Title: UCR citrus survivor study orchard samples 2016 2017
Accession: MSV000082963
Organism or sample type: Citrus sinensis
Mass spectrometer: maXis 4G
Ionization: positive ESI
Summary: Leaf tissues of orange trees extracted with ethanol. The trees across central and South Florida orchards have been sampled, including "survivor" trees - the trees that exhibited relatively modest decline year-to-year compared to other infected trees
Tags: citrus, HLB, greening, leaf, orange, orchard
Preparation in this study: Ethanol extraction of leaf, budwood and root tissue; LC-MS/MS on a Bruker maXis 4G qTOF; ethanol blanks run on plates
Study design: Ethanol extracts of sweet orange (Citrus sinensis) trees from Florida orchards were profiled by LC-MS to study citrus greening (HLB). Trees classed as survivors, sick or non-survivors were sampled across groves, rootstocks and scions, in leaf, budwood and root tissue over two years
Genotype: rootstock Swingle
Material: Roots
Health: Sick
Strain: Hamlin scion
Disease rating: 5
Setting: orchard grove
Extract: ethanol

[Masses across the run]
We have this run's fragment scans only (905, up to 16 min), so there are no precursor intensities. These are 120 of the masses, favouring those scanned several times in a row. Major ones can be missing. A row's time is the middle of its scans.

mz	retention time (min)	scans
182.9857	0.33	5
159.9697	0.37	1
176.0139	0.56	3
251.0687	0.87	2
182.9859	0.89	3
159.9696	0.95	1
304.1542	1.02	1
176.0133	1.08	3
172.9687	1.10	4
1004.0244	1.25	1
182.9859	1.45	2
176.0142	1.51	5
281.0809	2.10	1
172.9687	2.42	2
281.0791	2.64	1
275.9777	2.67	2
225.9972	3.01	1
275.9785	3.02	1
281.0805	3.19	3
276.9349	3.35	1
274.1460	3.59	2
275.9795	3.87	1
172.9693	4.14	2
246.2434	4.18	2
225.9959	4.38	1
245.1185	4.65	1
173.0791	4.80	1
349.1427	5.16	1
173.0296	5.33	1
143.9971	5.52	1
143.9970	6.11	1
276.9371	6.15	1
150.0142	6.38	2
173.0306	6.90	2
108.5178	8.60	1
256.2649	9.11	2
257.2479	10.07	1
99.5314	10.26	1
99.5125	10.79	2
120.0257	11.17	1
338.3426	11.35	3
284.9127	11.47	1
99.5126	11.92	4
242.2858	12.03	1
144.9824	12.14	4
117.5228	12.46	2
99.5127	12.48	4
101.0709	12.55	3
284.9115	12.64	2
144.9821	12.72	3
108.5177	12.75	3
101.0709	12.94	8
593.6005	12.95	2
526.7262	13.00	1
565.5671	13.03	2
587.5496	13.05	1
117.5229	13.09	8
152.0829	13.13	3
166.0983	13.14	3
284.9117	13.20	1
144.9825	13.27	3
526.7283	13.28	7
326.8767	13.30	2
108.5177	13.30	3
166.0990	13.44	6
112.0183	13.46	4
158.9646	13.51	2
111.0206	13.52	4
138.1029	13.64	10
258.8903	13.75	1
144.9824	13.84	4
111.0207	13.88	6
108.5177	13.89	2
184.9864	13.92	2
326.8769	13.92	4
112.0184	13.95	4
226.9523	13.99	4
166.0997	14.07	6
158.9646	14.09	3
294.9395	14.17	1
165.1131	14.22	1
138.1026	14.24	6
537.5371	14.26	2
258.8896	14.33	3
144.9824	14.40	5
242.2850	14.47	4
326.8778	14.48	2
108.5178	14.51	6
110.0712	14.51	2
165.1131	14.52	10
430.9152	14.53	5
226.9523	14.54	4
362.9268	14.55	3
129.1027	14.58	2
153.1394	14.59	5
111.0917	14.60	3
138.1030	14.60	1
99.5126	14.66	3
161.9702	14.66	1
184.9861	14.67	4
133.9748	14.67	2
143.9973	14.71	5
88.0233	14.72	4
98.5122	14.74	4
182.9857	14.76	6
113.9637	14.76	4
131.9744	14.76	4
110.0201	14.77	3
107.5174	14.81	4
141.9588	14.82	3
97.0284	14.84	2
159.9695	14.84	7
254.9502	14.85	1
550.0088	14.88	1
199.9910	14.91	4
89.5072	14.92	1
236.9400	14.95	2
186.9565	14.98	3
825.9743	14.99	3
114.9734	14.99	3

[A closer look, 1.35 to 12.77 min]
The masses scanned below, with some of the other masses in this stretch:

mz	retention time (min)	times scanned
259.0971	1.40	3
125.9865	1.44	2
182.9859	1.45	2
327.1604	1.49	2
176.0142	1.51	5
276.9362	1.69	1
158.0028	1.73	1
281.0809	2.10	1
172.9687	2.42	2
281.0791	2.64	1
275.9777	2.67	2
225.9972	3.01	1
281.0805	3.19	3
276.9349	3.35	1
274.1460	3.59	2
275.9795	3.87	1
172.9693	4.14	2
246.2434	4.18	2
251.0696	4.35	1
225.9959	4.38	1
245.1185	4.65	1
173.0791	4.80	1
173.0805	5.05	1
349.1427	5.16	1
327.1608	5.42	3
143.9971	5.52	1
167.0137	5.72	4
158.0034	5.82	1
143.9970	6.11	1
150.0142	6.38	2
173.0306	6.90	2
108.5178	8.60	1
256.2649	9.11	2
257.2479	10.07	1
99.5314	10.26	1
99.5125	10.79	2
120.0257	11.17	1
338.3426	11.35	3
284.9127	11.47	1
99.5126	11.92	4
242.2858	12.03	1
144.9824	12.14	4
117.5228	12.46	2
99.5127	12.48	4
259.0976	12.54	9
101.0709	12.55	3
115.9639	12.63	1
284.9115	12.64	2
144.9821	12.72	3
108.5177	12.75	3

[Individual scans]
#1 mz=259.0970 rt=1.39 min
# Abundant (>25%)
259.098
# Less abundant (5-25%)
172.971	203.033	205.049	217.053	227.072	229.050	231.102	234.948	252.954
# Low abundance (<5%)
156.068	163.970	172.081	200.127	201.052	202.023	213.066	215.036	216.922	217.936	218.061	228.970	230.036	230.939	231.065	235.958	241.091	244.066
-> The ion is C15H15O4+.

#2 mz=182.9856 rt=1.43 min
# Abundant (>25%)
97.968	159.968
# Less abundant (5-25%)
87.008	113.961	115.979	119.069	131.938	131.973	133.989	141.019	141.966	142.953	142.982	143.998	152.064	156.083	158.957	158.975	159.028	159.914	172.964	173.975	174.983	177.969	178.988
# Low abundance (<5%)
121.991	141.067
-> Likely inorganic or metal-containing ion. A better scan would help confirm this. Estimated probability 0.78.

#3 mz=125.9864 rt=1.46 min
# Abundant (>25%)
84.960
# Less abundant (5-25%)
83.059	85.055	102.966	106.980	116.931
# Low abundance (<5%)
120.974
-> Best ion formula, uncertain: C3H6Cl2N+. A better scan would help confirm this. Estimated probability 0.67.
Fragment ions:
  84.960 = CH3Cl2+ loss of C2H3N

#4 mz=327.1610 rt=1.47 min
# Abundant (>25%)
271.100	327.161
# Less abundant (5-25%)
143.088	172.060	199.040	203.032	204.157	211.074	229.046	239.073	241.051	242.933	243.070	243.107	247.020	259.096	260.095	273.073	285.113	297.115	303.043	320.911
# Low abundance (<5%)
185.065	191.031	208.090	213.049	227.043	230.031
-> Best ion formula, uncertain: C20H23O4+. A better scan would help confirm this.

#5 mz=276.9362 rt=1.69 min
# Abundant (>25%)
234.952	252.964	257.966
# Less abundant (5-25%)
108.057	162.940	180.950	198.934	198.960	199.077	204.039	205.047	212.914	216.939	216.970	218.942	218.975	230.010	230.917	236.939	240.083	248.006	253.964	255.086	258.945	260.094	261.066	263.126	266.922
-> Likely inorganic or metal-containing ion. A better scan would help confirm this. Estimated probability 0.76.

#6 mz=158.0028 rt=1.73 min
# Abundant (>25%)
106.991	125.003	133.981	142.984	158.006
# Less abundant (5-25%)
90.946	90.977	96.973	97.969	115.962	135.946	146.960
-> Likely inorganic or metal-containing ion. Estimated probability 0.80.

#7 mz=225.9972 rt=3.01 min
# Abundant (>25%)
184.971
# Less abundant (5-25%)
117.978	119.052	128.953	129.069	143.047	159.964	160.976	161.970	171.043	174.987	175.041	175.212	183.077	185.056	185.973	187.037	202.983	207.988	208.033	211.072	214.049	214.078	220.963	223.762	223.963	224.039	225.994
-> Best ion formula, uncertain: C8H9BrN3+.

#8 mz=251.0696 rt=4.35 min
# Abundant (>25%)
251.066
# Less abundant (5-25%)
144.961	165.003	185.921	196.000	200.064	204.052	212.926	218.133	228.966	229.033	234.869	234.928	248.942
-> Best ion formula, uncertain: C14H12NaO3+. Another ion of the same compound would help confirm this.

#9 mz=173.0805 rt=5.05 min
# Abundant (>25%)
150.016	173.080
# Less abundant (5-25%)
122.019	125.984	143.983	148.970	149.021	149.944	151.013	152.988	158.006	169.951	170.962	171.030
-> Best ion formula, uncertain: C8H13O4+. The call may need more than this one scan. Some main peaks are unassigned, so the spectrum may be mixed.

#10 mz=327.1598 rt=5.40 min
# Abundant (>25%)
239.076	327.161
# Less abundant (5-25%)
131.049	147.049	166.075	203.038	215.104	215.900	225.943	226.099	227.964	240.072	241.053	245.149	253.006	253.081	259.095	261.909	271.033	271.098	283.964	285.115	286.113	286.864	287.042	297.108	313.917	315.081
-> Best ion formula, uncertain: C20H23O4+.

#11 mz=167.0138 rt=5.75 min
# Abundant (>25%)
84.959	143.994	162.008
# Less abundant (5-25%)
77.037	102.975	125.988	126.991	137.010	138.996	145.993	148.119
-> Probably not a sample metabolite as such: calcium adduct ion, CaC5H7N2O2+. A better scan would help confirm this. Estimated probability 0.81.

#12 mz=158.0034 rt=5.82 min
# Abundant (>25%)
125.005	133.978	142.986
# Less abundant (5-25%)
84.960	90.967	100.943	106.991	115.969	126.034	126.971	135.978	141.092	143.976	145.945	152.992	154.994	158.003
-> Likely inorganic or metal-containing ion. Estimated probability 0.80.

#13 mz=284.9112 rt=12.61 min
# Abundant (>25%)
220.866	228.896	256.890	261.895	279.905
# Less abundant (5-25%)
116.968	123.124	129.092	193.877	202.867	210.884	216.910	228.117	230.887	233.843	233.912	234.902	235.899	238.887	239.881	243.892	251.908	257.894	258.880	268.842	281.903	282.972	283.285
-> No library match. Formula: undetermined.

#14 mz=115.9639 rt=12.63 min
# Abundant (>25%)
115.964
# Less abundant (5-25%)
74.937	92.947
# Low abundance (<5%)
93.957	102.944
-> Likely inorganic or metal-containing ion. Estimated probability 0.80.

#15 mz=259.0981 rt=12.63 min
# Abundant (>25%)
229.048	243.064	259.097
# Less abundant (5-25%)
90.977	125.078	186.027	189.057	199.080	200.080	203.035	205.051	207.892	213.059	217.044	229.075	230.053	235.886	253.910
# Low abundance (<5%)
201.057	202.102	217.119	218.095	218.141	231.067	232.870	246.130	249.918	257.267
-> The ion is C15H15O4+. A better scan would help confirm this.

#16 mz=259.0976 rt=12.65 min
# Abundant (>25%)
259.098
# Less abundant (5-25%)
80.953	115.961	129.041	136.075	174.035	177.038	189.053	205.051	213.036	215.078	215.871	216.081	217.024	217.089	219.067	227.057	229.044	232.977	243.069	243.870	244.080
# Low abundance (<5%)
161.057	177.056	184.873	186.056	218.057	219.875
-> The ion is C15H15O4+. A better scan would help confirm this.

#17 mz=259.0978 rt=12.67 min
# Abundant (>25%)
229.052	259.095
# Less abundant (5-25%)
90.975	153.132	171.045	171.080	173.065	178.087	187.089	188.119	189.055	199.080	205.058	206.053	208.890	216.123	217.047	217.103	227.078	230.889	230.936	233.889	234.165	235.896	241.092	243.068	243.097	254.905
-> The ion is C15H15O4+. A better scan would help confirm this. Some main peaks are unassigned, so the spectrum may be mixed.

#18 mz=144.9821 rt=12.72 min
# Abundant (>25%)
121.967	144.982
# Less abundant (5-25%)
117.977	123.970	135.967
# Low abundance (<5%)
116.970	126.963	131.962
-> Likely inorganic or metal-containing ion. Estimated probability 0.80.

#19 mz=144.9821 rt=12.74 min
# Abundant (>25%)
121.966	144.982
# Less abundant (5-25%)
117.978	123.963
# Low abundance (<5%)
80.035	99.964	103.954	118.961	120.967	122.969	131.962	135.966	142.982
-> Likely inorganic or metal-containing ion. Estimated probability 0.80.

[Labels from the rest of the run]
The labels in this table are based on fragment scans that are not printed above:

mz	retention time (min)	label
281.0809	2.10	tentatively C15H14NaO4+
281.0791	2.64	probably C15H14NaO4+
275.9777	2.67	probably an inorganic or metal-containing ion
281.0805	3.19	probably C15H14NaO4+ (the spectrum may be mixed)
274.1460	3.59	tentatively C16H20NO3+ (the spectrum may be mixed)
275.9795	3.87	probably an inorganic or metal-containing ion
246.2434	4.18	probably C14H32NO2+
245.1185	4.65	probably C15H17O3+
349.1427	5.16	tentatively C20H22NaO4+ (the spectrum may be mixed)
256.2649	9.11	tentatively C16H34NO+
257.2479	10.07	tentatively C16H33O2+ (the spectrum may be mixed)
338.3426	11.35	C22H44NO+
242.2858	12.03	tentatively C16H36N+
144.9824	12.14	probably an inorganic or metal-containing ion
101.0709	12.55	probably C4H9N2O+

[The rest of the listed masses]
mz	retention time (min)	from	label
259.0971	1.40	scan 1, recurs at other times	probably C15H15O4+ (perhaps background, or a peak's tail)
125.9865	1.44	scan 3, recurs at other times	tentatively C3H6Cl2N+ (perhaps background, or a peak's tail)
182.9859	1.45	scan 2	probably an inorganic or metal-containing ion
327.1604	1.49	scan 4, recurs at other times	tentatively C20H23O4+ (perhaps background, or a peak's tail)
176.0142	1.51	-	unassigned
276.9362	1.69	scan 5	probably an inorganic or metal-containing ion
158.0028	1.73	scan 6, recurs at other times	probably an inorganic or metal-containing ion (perhaps background, or a peak's tail)
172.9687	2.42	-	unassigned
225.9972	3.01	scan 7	tentatively C8H9BrN3+
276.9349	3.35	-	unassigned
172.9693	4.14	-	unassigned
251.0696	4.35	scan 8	tentatively C14H12NaO3+
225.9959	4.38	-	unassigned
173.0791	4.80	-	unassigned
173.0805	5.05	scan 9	tentatively C8H13O4+ (the spectrum may be mixed)
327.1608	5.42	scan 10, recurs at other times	tentatively C20H23O4+ (perhaps background, or a peak's tail)
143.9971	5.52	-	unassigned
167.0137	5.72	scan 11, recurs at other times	probably a calcium adduct ion (perhaps background, or a peak's tail)
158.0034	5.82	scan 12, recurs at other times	probably an inorganic or metal-containing ion (perhaps background, or a peak's tail)
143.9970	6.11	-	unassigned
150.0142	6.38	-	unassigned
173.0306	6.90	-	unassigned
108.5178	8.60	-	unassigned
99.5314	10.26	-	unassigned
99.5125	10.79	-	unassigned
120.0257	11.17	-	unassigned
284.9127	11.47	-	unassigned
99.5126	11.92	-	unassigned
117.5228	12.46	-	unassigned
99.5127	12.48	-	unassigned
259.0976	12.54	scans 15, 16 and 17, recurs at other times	probably C15H15O4+ (perhaps background, or a peak's tail)
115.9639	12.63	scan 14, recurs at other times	probably an inorganic or metal-containing ion (perhaps background, or a peak's tail)
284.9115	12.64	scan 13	unassigned
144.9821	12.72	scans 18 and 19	probably an inorganic or metal-containing ion
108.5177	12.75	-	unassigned